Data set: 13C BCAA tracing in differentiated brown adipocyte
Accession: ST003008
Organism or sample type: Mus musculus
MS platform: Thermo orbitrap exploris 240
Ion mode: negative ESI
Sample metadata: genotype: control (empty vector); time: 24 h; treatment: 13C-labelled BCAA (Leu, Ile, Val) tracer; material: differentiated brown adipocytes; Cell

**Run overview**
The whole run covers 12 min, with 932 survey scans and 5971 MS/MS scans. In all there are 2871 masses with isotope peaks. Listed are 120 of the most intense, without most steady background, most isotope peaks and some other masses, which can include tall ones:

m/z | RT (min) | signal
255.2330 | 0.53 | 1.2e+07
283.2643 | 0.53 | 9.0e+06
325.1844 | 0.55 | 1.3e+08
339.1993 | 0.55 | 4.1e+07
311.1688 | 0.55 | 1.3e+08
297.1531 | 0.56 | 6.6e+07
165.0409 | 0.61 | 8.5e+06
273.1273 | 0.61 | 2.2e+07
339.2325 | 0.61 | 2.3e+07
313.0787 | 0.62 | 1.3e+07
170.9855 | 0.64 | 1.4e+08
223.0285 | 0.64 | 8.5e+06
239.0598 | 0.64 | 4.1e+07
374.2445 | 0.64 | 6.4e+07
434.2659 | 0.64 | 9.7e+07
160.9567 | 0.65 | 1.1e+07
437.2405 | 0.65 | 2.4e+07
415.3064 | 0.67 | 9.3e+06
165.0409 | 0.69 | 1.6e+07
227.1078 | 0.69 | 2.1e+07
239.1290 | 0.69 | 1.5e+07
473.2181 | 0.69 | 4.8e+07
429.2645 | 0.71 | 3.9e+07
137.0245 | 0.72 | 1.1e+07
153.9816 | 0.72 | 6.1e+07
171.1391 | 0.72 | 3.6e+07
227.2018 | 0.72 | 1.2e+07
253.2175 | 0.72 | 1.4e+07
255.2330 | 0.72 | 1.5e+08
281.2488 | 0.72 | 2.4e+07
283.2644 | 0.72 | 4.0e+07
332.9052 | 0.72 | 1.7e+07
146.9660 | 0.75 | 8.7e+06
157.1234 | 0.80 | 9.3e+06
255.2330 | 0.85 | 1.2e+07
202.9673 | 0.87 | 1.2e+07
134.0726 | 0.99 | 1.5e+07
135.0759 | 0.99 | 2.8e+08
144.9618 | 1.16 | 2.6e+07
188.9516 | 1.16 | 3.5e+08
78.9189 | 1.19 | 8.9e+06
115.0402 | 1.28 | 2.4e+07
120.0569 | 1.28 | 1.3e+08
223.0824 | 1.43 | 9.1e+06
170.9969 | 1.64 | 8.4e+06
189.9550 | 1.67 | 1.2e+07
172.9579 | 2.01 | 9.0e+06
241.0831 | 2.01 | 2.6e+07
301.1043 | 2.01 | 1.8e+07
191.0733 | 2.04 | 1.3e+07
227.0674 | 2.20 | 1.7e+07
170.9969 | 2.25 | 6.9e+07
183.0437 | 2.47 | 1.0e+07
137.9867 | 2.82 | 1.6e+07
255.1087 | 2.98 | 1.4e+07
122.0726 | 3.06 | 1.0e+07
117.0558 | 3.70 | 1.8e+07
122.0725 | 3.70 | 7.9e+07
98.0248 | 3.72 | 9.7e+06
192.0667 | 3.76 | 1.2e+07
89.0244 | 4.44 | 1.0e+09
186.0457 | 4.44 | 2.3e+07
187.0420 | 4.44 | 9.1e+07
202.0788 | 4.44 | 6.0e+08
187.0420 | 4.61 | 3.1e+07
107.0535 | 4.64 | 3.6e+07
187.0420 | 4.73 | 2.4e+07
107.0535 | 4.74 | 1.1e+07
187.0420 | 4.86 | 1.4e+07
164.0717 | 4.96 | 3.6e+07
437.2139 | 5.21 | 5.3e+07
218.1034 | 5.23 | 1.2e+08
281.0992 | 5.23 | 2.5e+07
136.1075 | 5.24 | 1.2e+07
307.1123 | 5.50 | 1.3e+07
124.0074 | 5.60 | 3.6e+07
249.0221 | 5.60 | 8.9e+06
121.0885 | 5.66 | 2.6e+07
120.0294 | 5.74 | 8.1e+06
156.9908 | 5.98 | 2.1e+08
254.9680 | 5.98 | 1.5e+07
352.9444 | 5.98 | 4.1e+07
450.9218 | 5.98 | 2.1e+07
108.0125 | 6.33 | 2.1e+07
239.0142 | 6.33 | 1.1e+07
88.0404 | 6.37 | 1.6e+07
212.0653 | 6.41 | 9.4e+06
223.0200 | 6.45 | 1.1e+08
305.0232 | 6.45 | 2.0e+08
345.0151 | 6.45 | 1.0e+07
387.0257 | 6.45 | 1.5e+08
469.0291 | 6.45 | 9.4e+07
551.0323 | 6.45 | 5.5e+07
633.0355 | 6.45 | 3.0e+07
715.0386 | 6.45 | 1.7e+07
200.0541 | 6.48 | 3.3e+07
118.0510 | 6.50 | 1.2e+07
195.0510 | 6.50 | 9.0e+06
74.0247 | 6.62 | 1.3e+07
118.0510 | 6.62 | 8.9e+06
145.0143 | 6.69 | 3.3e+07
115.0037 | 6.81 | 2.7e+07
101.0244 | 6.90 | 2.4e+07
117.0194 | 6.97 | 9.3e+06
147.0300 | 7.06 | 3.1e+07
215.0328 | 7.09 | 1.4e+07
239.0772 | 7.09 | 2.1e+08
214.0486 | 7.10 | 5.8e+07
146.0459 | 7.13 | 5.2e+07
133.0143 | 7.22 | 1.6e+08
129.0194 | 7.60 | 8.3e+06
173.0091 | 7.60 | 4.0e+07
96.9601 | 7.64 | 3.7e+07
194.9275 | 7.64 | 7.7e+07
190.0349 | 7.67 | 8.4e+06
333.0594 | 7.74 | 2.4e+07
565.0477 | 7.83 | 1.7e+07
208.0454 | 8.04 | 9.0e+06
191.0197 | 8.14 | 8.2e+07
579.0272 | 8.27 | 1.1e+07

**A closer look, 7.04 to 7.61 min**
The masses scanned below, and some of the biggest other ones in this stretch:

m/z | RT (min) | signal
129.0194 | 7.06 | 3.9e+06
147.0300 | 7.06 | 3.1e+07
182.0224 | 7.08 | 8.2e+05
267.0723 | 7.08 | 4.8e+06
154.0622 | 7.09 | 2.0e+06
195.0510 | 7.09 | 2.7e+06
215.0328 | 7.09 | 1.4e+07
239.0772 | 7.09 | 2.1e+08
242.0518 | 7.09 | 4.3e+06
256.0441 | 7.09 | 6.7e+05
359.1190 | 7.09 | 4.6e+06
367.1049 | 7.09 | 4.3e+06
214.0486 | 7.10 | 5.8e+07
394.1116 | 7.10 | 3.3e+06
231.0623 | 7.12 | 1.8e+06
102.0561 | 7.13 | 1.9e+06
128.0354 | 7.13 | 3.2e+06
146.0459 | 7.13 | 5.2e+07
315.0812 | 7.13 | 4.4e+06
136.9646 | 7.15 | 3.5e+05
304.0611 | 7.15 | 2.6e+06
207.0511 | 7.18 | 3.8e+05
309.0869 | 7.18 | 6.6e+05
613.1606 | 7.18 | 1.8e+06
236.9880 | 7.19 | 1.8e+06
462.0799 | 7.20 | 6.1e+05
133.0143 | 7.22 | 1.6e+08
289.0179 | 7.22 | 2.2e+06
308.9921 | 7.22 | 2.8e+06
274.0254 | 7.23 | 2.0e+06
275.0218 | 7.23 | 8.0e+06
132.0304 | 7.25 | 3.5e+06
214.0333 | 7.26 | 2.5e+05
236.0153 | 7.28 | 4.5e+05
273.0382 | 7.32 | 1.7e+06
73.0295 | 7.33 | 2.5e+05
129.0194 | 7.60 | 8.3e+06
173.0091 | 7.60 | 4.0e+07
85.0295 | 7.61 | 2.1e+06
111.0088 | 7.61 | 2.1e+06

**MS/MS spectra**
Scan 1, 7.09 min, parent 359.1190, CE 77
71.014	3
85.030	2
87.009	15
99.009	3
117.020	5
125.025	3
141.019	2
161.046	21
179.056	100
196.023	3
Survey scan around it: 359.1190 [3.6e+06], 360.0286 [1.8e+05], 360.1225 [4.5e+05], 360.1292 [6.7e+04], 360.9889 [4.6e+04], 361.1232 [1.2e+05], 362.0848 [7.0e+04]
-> Composition C12H23O12-; not identified further. Estimated probability 0.99. Likely class: Organooxygen compounds.
Peak formulas, by exact mass: 179.056 = C6H11O6-; 161.046 = C6H9O5-; 117.020 = C4H5O4-; 87.009 = C3H3O3-

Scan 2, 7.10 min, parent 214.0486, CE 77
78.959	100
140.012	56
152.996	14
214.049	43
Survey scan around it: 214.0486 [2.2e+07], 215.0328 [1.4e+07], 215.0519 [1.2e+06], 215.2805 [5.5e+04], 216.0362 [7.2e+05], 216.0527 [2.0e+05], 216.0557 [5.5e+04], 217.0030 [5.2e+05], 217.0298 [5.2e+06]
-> Composition C5H13NO6P-; not identified further. Estimated probability 1.00. Likely class: Glycerophospholipids.
Peak formulas, by exact mass: 214.049 = precursor; 152.996 = C3H6O5P- (C2H7NO lost); 140.012 = C2H7NO4P- (C3H6O2 lost); 78.959 = O3P-

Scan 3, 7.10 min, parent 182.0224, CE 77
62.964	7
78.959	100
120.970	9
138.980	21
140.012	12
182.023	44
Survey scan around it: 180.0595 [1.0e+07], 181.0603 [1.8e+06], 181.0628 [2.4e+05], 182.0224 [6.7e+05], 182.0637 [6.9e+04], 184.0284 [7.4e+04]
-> C4H9NO5P-; most likely C4H10NO5P as [M-H]-. No structure assigned. Estimated probability 0.99.
Possible structures for C4H10NO5P [M-H]- (probability): 2-aminoethyl 2-oxoethyl hydrogen phosphate, NCCOP(=O)(O)OCC=O 0.43; CC(=O)OP(=O)(O)OCCN (in silico) 0.09; none of these 0.48
Peak formulas, by exact mass: 182.023 = precursor; 140.012 = C2H7NO4P- (C2H2O lost); 138.980 = C2H4O5P- (C2H5N lost); 120.970 = C2H2O4P- (C2H7NO lost); 78.959 = O3P-

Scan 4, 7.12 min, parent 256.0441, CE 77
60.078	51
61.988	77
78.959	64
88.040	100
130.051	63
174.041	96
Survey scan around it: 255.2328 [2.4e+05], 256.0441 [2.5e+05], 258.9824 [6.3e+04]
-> Composition C8H11NNaO7-; not identified further. Estimated probability 0.92. Likely class: Carboxylic acids and derivatives. Another ion of the same compound would help confirm this.
Peak formulas, by exact mass: 174.041 = C6H8NO5- (C2H3NaO2 lost); 130.051 = C5H8NO3-; 88.040 = C3H6NO2-

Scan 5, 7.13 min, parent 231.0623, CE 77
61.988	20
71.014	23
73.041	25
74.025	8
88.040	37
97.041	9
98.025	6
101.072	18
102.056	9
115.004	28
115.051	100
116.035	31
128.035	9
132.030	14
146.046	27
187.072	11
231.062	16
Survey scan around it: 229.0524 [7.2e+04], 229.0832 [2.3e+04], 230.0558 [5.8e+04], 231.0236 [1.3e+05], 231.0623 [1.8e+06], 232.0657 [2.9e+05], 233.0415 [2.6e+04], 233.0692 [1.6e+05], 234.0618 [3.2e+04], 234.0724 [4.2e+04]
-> Composition C8H11N2O6-; not identified further. Estimated probability 0.98. Likely class: Carboxylic acids and derivatives.
Peak formulas, by exact mass: 231.062 = precursor; 187.072 = C7H11N2O4- (CO2 lost); 146.046 = C5H8NO4- (C3H3NO2 lost); 132.030 = C4H6NO4- (C4H5NO2 lost); 128.035 = C5H6NO3-; 116.035 = C4H6NO3-; 115.051 = C4H7N2O2-; 115.004 = C4H3O4-; 102.056 = C4H8NO2-; 101.072 = C4H9N2O-; 98.025 = C4H4NO2-; 97.041 = C4H5N2O-; 88.040 = C3H6NO2-; 74.025 = C2H4NO2-; 73.041 = C2H5N2O-; 71.014 = C3H3O2-

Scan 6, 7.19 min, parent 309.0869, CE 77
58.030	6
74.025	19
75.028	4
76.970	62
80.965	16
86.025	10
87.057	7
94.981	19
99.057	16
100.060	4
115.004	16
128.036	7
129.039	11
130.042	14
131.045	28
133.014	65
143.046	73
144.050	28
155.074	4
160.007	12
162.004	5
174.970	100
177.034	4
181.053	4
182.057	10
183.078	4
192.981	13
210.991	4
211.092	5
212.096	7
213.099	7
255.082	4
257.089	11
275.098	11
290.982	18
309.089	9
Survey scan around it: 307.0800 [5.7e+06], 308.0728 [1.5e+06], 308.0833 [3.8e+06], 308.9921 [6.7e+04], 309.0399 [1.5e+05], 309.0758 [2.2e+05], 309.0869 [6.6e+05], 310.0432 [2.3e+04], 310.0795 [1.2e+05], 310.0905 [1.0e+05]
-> Mass differences fit H2S to 275.098. Fragments with one fitting formula: 143.046 C5H7N2O3-, 128.036 C5H6NO3-, 115.004 C4H3O4-, 99.057 C4H7N2O-, 87.057 C3H7N2O-, 86.025 C3H4NO2-, 74.025 C2H4NO2-, 58.030 C2H4NO-. Formula: undetermined. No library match.

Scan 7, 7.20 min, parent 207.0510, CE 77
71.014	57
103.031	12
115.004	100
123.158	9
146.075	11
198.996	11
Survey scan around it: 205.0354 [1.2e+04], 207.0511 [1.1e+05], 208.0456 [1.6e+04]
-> Composition C7H11O7-; not identified further. Estimated probability 0.98.
Peak formulas, by exact mass: 115.004 = C4H3O4- (C3H8O3 lost); 71.014 = C3H3O2-

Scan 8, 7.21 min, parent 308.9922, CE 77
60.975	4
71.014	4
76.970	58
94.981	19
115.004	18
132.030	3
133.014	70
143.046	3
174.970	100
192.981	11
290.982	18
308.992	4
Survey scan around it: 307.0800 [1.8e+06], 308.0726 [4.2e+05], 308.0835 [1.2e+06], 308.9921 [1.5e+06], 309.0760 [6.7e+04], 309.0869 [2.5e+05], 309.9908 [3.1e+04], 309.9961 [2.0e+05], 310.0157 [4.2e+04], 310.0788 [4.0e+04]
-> Tentative composition C9H9O10S-. Estimated probability 0.51.
Peak formulas, by exact mass: 308.992 = precursor; 290.982 = C9H7O9S- (H2O lost); 192.981 = C5H5O6S-; 174.970 = C5H3O5S-; 133.014 = C4H5O5-; 115.004 = C4H3O4-; 94.981 = CH3O3S-; 76.970 = CHO2S-

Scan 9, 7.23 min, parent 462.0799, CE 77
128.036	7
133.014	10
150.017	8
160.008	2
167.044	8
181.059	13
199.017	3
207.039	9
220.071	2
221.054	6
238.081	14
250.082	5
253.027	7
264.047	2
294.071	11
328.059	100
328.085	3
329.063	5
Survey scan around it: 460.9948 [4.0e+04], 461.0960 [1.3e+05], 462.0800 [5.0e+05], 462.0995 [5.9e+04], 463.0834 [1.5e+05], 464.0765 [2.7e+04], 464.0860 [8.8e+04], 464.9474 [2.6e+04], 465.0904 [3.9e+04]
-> Fragments with one fitting formula: 128.036 C5H6NO3-. Formula: undetermined. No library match.

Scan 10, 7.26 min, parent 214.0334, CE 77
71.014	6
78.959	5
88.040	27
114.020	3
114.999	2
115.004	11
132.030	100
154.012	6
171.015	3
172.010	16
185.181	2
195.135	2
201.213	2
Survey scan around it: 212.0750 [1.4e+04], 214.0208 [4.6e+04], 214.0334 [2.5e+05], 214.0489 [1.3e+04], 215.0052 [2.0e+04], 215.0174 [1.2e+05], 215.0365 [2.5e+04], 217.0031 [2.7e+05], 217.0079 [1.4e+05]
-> Composition C6H9NNaO6-; not identified further. Another ion of the same compound would help confirm this. Estimated probability 0.96.
Peak formulas, by exact mass: 154.012 = C4H5NNaO4- (C2H4O2 lost); 132.030 = C4H6NO4- (C2H3NaO2 lost); 115.004 = C4H3O4- (C2H6NNaO2 lost); 88.040 = C3H6NO2-; 71.014 = C3H3O2-

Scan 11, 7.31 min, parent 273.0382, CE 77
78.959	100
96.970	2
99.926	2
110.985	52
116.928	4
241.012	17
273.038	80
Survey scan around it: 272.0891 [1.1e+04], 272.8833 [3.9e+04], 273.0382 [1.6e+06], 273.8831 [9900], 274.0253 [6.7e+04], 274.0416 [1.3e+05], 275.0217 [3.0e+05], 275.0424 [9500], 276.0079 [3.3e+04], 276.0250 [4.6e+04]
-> C7H14O9P-; most likely C7H15O9P as [M-H]-. No structure assigned. Estimated probability 0.99.
Possible structures for C7H15O9P [M-H]- (probability): COP(=O)(O)OC1C(O)C(O)C(O)C(O)C1O 0.47; COP(=O)(O)OC1OC(CO)C(O)C(O)C1O 0.13; COP(=O)(O)OCC1OC(O)C(O)C(O)C1O 0.04; none of these 0.36
Peak formulas, by exact mass: 273.038 = precursor; 241.012 = C6H10O8P- (CH4O lost); 110.985 = CH4O4P-; 78.959 = O3P-

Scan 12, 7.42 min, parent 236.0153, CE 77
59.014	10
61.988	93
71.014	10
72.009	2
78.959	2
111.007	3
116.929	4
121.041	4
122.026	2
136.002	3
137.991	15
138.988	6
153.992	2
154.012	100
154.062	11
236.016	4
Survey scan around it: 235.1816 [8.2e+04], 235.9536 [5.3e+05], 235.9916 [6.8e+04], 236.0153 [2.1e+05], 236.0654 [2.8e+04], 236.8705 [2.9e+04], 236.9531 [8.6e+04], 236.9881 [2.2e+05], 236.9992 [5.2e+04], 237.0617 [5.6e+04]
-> Probably not a sample metabolite as such: salt cluster ion, C6H6NO4F3Na-. Estimated probability 0.97. The spectrum may be mixed.

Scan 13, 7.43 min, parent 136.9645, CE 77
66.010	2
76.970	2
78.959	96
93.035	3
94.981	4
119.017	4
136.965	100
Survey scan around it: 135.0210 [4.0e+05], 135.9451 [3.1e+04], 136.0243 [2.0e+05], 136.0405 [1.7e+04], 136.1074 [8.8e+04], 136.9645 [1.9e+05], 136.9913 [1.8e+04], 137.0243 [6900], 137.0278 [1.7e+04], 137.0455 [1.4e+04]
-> Formula candidates: C3H2ClO4- 0.23. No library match.

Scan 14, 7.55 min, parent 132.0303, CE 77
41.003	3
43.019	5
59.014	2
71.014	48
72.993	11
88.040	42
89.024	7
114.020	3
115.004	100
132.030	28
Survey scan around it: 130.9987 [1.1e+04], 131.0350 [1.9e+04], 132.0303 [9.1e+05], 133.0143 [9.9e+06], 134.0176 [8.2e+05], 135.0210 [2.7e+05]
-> Composition C4H6NO4-; not identified further. Estimated probability 1.00. Likely class: Carboxylic acids and derivatives. May be an in-source fragment.
Peak formulas, by exact mass: 132.030 = precursor; 115.004 = C4H3O4- (NH3 lost); 89.024 = C3H5O3- (HNCO lost); 88.040 = C3H6NO2- (CO2 lost); 72.993 = C2HO3- (C2H5NO lost); 71.014 = C3H3O2- (CH3NO2 lost); 43.019 = C2H3O- (C2H3NO3 lost)

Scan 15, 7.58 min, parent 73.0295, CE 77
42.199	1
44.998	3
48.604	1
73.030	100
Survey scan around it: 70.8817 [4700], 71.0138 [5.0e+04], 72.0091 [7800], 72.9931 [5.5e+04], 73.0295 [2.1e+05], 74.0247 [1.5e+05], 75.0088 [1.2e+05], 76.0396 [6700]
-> Composition C3H5O2-; not identified further. A better scan would help confirm this. Estimated probability 0.98.
Possible structures for C3H6O2 [M-H]- (probability): propionate, CCC(=O)O 0.09; Hydroxyacetone, CC(=O)CO 0.05; Methyl acetate, COC(C)=O 0.03; none of these 0.83
Peak formulas, by exact mass: 73.030 = precursor; 44.998 = CHO2- (C2H4 lost)

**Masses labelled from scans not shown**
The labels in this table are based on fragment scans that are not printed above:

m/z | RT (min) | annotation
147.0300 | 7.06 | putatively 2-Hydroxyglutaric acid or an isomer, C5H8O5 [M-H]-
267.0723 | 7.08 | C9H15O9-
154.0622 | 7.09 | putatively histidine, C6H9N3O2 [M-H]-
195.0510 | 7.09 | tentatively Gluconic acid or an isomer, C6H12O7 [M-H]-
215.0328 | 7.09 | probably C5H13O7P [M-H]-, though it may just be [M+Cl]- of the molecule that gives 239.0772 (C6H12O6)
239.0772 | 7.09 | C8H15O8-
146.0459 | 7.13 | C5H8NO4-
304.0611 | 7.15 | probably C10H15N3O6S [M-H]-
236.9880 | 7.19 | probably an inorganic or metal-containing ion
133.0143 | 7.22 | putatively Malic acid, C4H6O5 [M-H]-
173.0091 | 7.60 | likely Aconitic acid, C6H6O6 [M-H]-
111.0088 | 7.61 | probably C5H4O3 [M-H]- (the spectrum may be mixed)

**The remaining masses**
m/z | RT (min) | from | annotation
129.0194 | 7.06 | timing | probably [M-H-H2O]- of the molecule that gives 147.0300 (putatively 2-Hydroxyglutaric acid or an isomer)
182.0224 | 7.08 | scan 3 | probably C4H10NO5P [M-H]-
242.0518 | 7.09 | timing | probably [M+NO3]- of the molecule that gives 239.0772 (C6H12O6)
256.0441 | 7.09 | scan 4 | probably C8H11NNaO7-
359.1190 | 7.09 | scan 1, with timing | probably [2M-H]- of the molecule that gives 239.0772 (C6H12O6)
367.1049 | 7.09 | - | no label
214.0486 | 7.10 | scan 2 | C5H13NO6P-
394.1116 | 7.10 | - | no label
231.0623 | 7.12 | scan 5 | C8H11N2O6-
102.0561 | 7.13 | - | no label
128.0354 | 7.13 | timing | probably [M-H-H2O]- of the molecule that gives 146.0459 (C5H9NO4)
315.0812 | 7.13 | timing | probably [2M+Na-2H]- of the molecule that gives 146.0459 (C5H9NO4)
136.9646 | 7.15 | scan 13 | no label
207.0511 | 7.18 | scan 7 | C7H11O7-
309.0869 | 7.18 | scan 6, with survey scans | probably an isotope peak of 308.0833
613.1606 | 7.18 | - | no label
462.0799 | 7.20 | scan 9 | no label
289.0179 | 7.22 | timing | probably [2M+Na-2H]- of the molecule that gives 133.0143 (putatively Malic acid)
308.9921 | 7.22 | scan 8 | tentatively C9H9O10S-
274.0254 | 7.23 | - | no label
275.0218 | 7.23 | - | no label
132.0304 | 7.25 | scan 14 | C4H6NO4-
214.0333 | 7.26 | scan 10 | probably C6H9NNaO6-
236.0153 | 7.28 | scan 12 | probably a salt cluster ion
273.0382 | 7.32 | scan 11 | probably C7H15O9P [M-H]-
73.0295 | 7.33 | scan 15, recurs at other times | probably C3H5O2- (perhaps background, or a peak's tail)
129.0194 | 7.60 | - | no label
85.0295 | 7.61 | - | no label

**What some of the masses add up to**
- At 7.06 min, 2 masses probably come from one molecule, putatively 2-Hydroxyglutaric acid or an isomer (C5H8O5): 147.0300 [M-H]- and 129.0194 [M-H-H2O]-.
- At 7.09 min, 3 masses probably come from one molecule, C6H12O6: 239.0772 [M+CH3COO]-, 242.0518 [M+NO3]- and 359.1190 [2M-H]-.
- At 7.13 min, 3 masses probably come from one molecule, C5H9NO4: 146.0459 [M-H]-, 128.0354 [M-H-H2O]- and 315.0812 [2M+Na-2H]-.
- At 7.22 min, 2 masses probably come from one molecule, putatively Malic acid (C4H6O5): 133.0143 [M-H]- and 289.0179 [2M+Na-2H]-.